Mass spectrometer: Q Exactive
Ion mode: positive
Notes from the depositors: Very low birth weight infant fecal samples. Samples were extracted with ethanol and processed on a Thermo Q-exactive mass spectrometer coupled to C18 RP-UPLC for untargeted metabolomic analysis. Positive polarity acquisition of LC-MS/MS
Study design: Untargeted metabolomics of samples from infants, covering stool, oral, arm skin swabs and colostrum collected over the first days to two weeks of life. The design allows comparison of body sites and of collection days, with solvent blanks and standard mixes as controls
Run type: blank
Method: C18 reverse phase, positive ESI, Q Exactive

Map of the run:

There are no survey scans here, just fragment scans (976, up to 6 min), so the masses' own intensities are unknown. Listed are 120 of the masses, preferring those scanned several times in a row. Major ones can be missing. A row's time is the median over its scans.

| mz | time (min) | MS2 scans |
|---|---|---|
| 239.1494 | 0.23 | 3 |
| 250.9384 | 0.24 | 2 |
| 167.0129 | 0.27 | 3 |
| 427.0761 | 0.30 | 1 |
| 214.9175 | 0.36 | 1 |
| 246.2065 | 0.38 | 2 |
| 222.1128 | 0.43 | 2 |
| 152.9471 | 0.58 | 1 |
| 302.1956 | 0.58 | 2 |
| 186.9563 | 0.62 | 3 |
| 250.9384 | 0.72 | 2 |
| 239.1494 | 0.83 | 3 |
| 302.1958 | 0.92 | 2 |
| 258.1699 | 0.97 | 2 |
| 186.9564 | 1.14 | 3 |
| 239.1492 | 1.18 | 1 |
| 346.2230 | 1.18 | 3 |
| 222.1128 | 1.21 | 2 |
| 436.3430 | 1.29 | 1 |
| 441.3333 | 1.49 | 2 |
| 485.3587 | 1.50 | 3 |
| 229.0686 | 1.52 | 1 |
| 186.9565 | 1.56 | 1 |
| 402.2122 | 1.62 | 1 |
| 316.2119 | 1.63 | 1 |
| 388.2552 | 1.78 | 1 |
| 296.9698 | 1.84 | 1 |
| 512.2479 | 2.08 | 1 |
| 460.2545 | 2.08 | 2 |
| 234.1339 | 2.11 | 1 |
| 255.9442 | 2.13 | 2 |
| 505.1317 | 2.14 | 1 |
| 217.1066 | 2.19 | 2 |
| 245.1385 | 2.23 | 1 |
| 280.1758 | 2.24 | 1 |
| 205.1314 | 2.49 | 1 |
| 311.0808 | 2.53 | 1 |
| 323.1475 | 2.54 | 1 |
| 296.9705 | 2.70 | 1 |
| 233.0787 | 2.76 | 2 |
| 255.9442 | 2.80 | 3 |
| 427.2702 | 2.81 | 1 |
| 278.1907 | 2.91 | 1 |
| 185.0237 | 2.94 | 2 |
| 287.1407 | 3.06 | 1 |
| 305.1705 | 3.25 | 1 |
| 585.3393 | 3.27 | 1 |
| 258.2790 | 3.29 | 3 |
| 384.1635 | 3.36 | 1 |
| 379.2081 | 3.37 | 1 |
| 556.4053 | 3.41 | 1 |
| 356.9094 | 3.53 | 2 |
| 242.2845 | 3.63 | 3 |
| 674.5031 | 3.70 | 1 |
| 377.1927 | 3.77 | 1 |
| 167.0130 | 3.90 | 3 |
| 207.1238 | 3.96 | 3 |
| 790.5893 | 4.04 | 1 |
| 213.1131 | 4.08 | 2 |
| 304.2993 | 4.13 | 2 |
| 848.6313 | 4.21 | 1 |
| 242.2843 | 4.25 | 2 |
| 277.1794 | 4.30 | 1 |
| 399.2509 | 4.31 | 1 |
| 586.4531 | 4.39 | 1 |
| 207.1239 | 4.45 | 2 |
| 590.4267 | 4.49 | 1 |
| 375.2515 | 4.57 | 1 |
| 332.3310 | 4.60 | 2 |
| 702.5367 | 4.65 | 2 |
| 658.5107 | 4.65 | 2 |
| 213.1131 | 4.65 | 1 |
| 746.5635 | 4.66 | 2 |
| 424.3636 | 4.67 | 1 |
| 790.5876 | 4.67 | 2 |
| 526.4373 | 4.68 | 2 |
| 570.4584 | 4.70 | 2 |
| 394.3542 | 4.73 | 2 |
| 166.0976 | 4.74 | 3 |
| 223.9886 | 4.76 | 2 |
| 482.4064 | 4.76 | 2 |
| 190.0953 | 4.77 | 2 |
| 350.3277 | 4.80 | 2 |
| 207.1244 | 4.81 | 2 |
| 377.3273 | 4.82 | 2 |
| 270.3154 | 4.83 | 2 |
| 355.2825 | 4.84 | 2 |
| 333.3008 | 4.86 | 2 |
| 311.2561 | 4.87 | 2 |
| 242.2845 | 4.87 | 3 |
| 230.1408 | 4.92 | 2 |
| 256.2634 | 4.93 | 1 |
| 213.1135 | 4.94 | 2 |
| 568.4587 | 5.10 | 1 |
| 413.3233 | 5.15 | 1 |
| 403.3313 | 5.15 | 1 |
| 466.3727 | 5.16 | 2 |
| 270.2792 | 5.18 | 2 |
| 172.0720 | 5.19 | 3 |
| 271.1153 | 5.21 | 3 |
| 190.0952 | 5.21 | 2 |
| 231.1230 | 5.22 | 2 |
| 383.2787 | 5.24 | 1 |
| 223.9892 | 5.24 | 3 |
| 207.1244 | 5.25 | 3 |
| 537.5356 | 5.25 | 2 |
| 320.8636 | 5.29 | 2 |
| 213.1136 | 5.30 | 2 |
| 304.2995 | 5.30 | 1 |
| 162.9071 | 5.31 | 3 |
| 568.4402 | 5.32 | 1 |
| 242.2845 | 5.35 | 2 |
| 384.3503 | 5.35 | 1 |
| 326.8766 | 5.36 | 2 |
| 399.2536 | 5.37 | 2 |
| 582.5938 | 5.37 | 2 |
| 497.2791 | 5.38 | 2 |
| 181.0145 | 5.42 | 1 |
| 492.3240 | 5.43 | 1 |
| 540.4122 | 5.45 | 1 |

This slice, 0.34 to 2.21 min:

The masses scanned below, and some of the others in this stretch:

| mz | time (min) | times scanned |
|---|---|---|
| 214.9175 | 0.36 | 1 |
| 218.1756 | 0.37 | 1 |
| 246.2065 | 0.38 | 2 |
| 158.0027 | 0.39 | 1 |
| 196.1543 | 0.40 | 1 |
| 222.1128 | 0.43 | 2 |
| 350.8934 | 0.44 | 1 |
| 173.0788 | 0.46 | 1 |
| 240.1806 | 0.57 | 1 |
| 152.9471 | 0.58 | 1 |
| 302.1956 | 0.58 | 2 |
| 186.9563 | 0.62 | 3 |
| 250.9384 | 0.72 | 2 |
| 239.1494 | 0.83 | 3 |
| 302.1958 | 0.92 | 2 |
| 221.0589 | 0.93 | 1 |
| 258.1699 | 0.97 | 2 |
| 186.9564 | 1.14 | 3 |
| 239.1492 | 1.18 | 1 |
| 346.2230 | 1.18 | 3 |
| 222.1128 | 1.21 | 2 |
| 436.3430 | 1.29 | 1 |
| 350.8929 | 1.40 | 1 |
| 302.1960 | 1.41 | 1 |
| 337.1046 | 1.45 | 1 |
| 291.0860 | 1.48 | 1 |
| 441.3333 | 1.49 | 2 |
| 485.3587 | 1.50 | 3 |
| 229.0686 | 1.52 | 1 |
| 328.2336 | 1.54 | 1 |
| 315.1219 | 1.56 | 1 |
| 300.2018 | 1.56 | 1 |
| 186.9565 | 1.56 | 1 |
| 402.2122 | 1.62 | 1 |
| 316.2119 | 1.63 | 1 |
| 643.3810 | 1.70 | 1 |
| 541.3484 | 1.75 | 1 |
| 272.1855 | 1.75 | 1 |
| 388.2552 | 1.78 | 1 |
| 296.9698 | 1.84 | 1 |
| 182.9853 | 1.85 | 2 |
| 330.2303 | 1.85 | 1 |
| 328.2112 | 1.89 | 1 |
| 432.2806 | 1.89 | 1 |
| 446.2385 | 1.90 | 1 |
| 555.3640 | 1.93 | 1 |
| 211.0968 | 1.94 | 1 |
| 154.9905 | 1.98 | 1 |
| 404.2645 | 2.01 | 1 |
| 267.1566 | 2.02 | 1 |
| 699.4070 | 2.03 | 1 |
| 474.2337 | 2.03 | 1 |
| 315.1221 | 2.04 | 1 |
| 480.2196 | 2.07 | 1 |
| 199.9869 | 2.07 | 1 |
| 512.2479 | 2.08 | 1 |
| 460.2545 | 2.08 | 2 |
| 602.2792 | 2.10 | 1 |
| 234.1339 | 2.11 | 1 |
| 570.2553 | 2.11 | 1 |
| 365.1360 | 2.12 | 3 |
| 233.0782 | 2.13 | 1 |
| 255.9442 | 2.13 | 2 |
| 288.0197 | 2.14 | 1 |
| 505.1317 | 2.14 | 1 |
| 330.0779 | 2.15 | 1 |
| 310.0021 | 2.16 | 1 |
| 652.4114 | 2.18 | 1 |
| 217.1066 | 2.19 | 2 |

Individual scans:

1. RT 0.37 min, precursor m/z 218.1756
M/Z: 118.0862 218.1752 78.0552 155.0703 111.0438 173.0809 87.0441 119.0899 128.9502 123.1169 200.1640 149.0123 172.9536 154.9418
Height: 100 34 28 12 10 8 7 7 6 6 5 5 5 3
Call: C11H24NO3+; most likely C11H23NO3 as [M+H]+. No structure assigned.
Candidates for C11H23NO3 [M+H]+, with the chance of each: CC1(C)CC(O)CC(C)(C)N1CC(O)O (in silico) 15%; 1-(2-hydroxyethoxy)-2,2,6,6-tetramethylpiperidin-4-ol, CC1(C)CC(O)CC(C)(C)N1OCCO 4%; 1-(2-hydroperoxyethyl)-2,2,6,6-tetramethylpiperidin-4-ol, CC1(C)CC(O)CC(C)(C)N1CCOO 3%; something else 78%
Peak formulas, by exact mass: 218.1752 = C11H24NO3+ precursor; 200.1640 = C11H22NO2+ (loss of H2O); 123.1169 = C9H15+; 118.0862 = C5H12NO2+ (loss of C6H12O); 111.0438 = C6H7O2+; 87.0441 = C4H7O2+ (loss of C7H17NO); 78.0552 = C2H8NO2+ (loss of C9H16O)

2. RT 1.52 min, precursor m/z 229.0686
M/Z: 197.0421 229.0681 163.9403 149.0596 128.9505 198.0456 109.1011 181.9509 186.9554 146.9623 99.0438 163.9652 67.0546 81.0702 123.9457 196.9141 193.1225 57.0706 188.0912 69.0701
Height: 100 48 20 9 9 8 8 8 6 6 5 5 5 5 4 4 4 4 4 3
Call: C8H14NaO6+; most likely C8H14O6 as [M+Na]+. No structure assigned.
Peak formulas, by exact mass: 229.0681 = C8H14NaO6+ precursor; 197.0421 = C7H10NaO5+ (loss of CH4O); 99.0438 = C5H7O2+ (loss of C3H7NaO4); 81.0702 = C6H9+ (loss of C2H5NaO6); 67.0546 = C5H7+ (loss of C3H7NaO6)

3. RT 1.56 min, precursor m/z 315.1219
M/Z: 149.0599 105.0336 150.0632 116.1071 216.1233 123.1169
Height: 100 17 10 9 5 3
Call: Composition C18H19O5+; not identified further. May be an in-source fragment.
Peak formulas, by exact mass: 149.0599 = C9H9O2+ (loss of C9H10O3); 105.0336 = C7H5O+

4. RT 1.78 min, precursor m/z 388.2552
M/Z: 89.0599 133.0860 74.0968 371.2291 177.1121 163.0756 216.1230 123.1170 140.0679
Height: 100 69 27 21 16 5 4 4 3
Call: Composition C16H38NO9+; not identified further. Class: Organooxygen compounds.
Peak formulas, by exact mass: 371.2291 = C16H35O9+ (loss of NH3); 177.1121 = C8H17O4+; 163.0756 = C10H11O2+; 133.0860 = C6H13O3+; 89.0599 = C4H9O2+

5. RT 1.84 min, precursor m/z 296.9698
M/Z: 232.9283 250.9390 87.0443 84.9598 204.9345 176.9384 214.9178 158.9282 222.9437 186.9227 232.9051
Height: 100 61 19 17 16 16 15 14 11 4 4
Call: Likely inorganic or metal-containing ion.

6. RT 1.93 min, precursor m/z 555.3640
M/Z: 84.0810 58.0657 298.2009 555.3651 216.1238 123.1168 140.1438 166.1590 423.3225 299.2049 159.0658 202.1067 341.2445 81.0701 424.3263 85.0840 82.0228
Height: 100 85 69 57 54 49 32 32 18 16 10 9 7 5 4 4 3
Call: C29H51N2O8+; most likely C29H50N2O8 as [M+H]+. No structure assigned.
Peak formulas, by exact mass: 555.3651 = C29H51N2O8+ precursor; 423.3225 = C24H43N2O4+ (loss of C5H8O4); 341.2445 = C18H33N2O4+; 298.2009 = C16H28NO4+; 216.1238 = C10H18NO4+; 202.1067 = C9H16NO4+; 166.1590 = C11H20N+; 159.0658 = C7H11O4+; 140.1438 = C9H18N+; 123.1168 = C9H15+; 84.0810 = C5H10N+; 81.0701 = C6H9+; 58.0657 = C3H8N+

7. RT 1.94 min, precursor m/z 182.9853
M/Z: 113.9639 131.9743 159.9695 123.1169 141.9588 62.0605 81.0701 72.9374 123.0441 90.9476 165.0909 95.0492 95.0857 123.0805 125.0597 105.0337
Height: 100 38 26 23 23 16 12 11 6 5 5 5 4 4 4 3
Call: Likely inorganic or metal-containing ion.

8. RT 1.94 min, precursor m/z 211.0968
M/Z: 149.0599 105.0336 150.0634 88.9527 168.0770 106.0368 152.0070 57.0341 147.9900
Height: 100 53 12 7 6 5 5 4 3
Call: [M+H]+ of C11H14O4, probably 2-(2-Hydroxyethoxy)ethyl benzoate, O=C(OCCOCCO)c1ccccc1. Class: Benzene and substituted derivatives.
Candidates for C11H14O4 [M+H]+, with the chance of each: 2-(2-Hydroxyethoxy)ethyl benzoate, O=C(OCCOCCO)c1ccccc1 73%; something else 27%
Peak formulas, by exact mass: 149.0599 = C9H9O2+ (piece *CCOC(=O)c1ccccc1); 105.0336 = C7H5O+ benzoyl; 57.0341 = C3H5O+ (loss of C8H10O3)

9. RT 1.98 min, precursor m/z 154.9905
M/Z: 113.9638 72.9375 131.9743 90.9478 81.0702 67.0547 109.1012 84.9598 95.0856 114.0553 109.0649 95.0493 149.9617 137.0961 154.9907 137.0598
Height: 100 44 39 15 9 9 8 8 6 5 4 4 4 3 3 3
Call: Likely inorganic or metal-containing ion.

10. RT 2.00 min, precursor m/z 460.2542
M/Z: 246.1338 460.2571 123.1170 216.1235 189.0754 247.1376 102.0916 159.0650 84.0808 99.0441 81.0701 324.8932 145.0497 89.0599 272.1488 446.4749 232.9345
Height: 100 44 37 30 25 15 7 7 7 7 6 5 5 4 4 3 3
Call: C22H38NO9+; most likely C22H37NO9 as [M+H]+. No structure assigned.
Candidates for C22H37NO9 [M+H]+, with the chance of each: COC(=O)CCC(=O)OC1CC(C)(C)N(CCOC(=O)CCC(=O)OCCO)C(C)(C)C1 (in silico) 20%; something else 80%
Peak formulas, by exact mass: 460.2571 = C22H38NO9+ precursor; 272.1488 = C13H22NO5+ (loss of C9H16O4); 246.1338 = C11H20NO5+; 216.1235 = C10H18NO4+; 189.0754 = C8H13O5+; 159.0650 = C7H11O4+; 145.0497 = C6H9O4+; 123.1170 = C9H15+; 102.0916 = C5H12NO+; 99.0441 = C5H7O2+; 89.0599 = C4H9O2+; 84.0808 = C5H10N+; 81.0701 = C6H9+

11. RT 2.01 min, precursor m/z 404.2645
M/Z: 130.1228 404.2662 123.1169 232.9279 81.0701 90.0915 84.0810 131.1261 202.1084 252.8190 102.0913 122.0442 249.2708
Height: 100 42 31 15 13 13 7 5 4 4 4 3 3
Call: Best ion formula, uncertain: C20H38NO7+.
Peak formulas, by exact mass: 404.2662 = C20H38NO7+ precursor; 202.1084 = C9H16NO4+; 130.1228 = C7H16NO+; 123.1169 = C9H15+; 90.0915 = C4H12NO+; 84.0810 = C5H10N+; 81.0701 = C6H9+

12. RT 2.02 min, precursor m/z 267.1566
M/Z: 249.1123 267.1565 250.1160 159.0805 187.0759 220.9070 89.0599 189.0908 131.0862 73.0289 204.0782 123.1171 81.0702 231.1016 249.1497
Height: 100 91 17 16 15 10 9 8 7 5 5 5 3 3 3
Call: Best ion formula, uncertain: C13H24NaO4+. A better scan would help confirm this. Much of the strong signal is not assigned to this ion.

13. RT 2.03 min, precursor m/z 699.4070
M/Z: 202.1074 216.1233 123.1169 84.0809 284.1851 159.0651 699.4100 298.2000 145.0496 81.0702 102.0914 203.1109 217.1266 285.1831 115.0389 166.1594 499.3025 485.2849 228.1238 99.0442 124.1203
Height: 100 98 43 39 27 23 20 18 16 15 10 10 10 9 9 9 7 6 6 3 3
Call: Low-mass fragments fit 166.1594 C11H20N+, 123.1169 C9H15+, 115.0389 C5H7O3+, 102.0914 C5H12NO+, 84.0809 C5H10N+, 81.0702 C6H9+. Formula: undetermined. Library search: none.

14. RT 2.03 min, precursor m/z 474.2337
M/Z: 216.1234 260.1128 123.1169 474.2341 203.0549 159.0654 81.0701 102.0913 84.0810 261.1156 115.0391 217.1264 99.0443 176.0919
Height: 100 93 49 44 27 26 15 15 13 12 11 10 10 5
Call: Best ion formula, uncertain: C22H36NO10+.
Peak formulas, by exact mass: 474.2341 = C22H36NO10+ precursor; 260.1128 = C11H18NO6+; 216.1234 = C10H18NO4+; 203.0549 = C8H11O6+; 176.0919 = C7H14NO4+; 159.0654 = C7H11O4+; 123.1169 = C9H15+; 115.0391 = C5H7O3+; 102.0913 = C5H12NO+; 99.0443 = C5H7O2+; 84.0810 = C5H10N+; 81.0701 = C6H9+

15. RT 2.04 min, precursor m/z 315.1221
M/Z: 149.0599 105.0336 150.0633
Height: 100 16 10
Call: [M+H]+ of C18H18O5, probably Diethylene glycol dibenzoate, O=C(OCCOCCOC(=O)c1ccccc1)c1ccccc1.
Candidates for C18H18O5 [M+H]+, with the chance of each: Diethylene glycol dibenzoate, O=C(OCCOCCOC(=O)c1ccccc1)c1ccccc1 84%; something else 16%
Peak formulas, by exact mass: 149.0599 = C9H9O2+ (piece *CCOC(=O)c1ccccc1); 105.0336 = C7H5O+ benzoyl

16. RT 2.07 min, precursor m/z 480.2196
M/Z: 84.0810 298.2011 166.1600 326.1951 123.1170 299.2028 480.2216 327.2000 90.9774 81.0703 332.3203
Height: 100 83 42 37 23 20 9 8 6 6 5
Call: Low-mass fragments fit 123.1170 C9H15+, 84.0810 C5H10N+, 81.0703 C6H9+. Formula: undetermined. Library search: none.

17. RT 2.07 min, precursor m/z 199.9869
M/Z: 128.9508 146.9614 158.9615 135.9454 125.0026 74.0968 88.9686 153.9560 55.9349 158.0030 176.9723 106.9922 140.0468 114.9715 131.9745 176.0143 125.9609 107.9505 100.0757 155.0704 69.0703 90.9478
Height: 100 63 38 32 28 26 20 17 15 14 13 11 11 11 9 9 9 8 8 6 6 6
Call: Likely inorganic or metal-containing ion.

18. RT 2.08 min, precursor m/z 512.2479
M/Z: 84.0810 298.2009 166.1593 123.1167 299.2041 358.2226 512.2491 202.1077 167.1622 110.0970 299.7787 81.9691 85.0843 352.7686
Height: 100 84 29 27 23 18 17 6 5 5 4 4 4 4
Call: Low-mass fragments fit 166.1593 C11H20N+, 123.1167 C9H15+, 110.0970 C7H12N+, 84.0810 C5H10N+. Formula: undetermined. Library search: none.

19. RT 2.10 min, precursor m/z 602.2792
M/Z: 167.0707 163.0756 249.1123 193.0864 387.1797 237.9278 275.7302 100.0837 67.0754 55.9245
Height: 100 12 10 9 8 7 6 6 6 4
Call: Ranked ion formulas (unconfirmed): C32H44NO8S+, score 0.51. Under C32H44NO8S+: fragments: 387.1797 C22H27O6+, 249.1123 C14H17O4+, 193.0864 C11H13O3+, 167.0707 C9H11O3+, 163.0756 C10H11O2+. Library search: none.

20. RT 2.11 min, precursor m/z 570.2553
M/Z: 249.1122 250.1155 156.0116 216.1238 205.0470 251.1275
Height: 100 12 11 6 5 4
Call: C27H40NO12+; most likely C27H36O12 as [M+NH4]+. No structure assigned. Class: Lignan glycosides.
Peak formulas, by exact mass: 251.1275 = C14H19O4+; 249.1122 = C14H17O4+; 216.1238 = C10H18NO4+

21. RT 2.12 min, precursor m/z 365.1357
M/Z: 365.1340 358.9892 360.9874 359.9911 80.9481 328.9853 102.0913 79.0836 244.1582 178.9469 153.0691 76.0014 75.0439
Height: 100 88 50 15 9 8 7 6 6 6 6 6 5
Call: Composition C20H22NaO5+; not identified further. This ion alone may not settle the call. Much of the strong signal is not assigned to this ion.

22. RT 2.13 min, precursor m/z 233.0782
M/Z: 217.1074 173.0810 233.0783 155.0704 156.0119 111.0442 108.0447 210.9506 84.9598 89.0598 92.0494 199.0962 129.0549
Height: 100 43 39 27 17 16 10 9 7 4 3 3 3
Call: Likely inorganic or metal-containing ion. A better scan would help confirm this.

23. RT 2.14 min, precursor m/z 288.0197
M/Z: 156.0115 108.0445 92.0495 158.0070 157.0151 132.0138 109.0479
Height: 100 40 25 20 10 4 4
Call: [M+H]+ of C10H10ClN3O3S; best candidate, uncertain: Cc1onc(NS(=O)(=O)c2ccc(N)cc2)c1Cl.
Candidates for C10H10ClN3O3S [M+H]+, with the chance of each: Cc1onc(NS(=O)(=O)c2ccc(N)cc2)c1Cl 67%; something else 33%
Peak formulas, by exact mass: 156.0115 = C6H6NO2S+ (loss of C4H5ClN2O); 108.0445 = C6H6NO+ (loss of C4H5ClN2O2S); 92.0495 = C6H6N+ (loss of C4H5ClN2O3S)

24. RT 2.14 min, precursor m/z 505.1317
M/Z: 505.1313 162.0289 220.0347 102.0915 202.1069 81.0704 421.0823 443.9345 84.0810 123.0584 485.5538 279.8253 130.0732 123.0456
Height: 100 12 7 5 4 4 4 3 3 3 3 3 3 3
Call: Low-mass fragments fit 102.0915 C5H12NO+, 84.0810 C5H10N+, 81.0704 C6H9+. Formula: undetermined. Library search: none.

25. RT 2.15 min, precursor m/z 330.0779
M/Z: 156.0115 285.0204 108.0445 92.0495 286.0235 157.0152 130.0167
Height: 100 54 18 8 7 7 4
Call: Neutral losses: C2H7N to 285.0204. Low-mass fragments fit 108.0445 C6H6NO+, 92.0495 C6H6N+. Formula: undetermined. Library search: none.

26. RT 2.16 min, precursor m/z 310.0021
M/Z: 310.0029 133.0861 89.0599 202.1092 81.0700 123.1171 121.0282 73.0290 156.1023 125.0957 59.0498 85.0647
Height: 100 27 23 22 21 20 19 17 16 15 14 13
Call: Comes out with scan 23, and the two masses fit one molecule, C10H10ClN3O3S, as [M+H]+ there and [M+Na]+ here. That would make the ion C10H10ClN3NaO3S+.
Peak formulas, by exact mass: 310.0029 = C10H10ClN3NaO3S+ precursor; 121.0282 = C7H5O2+ (loss of C3H5ClN3NaOS); 89.0599 = C4H9O2+; 85.0647 = C5H9O+; 81.0700 = C6H9+; 73.0290 = C3H5O2+; 59.0498 = C3H7O+

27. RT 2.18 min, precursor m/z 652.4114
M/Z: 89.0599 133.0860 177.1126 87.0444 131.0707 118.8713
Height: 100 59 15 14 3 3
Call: [M+NH4]+ of C28H58O15, probably HO-PEG14-OH, OCCOCCOCCOCCOCCOCCOCCOCCOCCOCCOCCOCCOCCOCCO. Class: Organooxygen compounds.
Candidates for C28H58O15 [M+NH4]+, with the chance of each: HO-PEG14-OH, OCCOCCOCCOCCOCCOCCOCCOCCOCCOCCOCCOCCOCCOCCO 86%; something else 14%
Peak formulas, by exact mass: 177.1126 = C8H17O4+ (piece *CCOCCOCCOCCO); 133.0860 = C6H13O3+ (piece *CCOCCOCCO); 89.0599 = C4H9O2+ (piece *CCOCCO); 87.0444 = C4H7O2+

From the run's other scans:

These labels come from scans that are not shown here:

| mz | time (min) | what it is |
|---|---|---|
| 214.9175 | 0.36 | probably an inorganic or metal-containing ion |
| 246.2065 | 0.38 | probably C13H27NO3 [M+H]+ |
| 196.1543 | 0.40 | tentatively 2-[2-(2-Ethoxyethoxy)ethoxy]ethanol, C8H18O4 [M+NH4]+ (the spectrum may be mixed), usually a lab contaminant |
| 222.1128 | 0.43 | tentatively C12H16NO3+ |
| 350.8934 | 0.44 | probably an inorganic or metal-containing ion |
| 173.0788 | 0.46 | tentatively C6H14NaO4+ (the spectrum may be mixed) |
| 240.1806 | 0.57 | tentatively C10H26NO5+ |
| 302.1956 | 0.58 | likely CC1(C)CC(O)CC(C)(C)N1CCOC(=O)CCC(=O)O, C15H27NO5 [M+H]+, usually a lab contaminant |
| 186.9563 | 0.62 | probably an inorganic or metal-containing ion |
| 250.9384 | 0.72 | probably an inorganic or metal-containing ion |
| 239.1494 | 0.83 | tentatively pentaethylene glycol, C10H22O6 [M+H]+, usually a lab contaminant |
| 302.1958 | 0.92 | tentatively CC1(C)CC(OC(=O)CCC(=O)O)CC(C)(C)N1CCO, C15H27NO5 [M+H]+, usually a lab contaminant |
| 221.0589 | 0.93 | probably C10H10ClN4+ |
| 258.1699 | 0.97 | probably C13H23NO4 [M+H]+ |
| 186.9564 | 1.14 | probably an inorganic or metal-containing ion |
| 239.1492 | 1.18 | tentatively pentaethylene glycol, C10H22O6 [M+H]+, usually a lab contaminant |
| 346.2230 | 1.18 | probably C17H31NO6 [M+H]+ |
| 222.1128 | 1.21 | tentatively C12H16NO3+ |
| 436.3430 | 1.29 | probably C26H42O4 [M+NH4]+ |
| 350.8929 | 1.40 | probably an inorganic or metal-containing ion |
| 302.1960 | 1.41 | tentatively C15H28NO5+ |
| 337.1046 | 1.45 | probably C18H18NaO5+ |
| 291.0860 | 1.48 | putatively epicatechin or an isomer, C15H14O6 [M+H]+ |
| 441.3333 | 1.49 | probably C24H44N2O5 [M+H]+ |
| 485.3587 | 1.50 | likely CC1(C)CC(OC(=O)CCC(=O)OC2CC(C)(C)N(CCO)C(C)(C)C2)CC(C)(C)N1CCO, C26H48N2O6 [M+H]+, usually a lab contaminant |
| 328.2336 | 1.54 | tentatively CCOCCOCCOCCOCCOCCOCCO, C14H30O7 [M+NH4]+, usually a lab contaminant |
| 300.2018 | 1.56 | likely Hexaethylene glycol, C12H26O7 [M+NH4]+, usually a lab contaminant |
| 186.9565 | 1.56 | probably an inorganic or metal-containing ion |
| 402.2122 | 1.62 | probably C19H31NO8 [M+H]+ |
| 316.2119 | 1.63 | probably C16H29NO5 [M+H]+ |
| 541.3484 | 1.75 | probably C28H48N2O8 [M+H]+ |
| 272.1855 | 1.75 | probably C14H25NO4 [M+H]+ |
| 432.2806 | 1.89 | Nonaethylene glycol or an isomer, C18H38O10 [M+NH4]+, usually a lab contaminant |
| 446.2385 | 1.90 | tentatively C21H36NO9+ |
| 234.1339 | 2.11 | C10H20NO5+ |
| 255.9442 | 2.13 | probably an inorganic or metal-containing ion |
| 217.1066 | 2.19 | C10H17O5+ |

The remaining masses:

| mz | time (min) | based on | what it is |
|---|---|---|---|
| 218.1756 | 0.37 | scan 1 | probably C11H23NO3 [M+H]+ |
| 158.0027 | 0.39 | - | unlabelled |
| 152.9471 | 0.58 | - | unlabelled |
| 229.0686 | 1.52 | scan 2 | probably C8H14O6 [M+Na]+ |
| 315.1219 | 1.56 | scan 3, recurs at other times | C18H19O5+ (perhaps background, or a peak's tail) |
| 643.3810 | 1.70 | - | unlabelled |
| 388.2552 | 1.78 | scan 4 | C16H38NO9+ |
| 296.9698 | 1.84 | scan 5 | probably an inorganic or metal-containing ion |
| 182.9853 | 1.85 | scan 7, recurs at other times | probably an inorganic or metal-containing ion (perhaps background, or a peak's tail) |
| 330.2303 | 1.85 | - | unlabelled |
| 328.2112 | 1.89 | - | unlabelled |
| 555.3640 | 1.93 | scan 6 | probably C29H50N2O8 [M+H]+ |
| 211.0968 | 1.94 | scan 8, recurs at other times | likely 2-(2-Hydroxyethoxy)ethyl benzoate, C11H14O4 [M+H]+, usually a lab contaminant (perhaps background, or a peak's tail) |
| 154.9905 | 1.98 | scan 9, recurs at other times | probably an inorganic or metal-containing ion (perhaps background, or a peak's tail) |
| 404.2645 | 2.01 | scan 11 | tentatively C20H38NO7+ |
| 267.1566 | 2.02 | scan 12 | tentatively C13H24NaO4+ (the spectrum may be mixed) |
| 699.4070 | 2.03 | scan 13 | unlabelled |
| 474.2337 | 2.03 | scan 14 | tentatively C22H36NO10+ |
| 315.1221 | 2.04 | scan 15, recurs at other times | likely Diethylene glycol dibenzoate, C18H18O5 [M+H]+, usually a lab contaminant (perhaps background, or a peak's tail) |
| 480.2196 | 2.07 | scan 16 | unlabelled |
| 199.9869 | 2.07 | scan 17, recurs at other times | probably an inorganic or metal-containing ion (perhaps background, or a peak's tail) |
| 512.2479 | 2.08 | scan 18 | unlabelled |
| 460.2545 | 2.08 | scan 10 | probably C22H37NO9 [M+H]+ |
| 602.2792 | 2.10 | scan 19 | unlabelled |
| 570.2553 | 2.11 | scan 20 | probably C27H36O12 [M+NH4]+ |
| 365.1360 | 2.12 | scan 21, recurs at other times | probably C20H22NaO5+ (the spectrum may be mixed) (perhaps background, or a peak's tail) |
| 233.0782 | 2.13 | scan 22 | probably an inorganic or metal-containing ion |
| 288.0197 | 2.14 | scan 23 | tentatively Cc1onc(NS(=O)(=O)c2ccc(N)cc2)c1Cl, C10H10ClN3O3S [M+H]+, often an added standard |
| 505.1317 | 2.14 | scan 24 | unlabelled |
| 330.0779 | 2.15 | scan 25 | unlabelled |
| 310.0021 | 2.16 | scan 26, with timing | probably [M+Na]+ of the molecule that gives 288.0197 (tentatively Cc1onc(NS(=O)(=O)c2ccc(N)cc2)c1Cl), often an added standard |
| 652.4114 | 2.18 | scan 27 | likely HO-PEG14-OH, C28H58O15 [M+NH4]+, usually a lab contaminant |

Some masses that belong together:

- At 2.14 min, 2 masses probably come from one molecule, tentatively Cc1onc(NS(=O)(=O)c2ccc(N)cc2)c1Cl (C10H10ClN3O3S), often an added standard: 288.0197 [M+H]+ and 310.0021 [M+Na]+.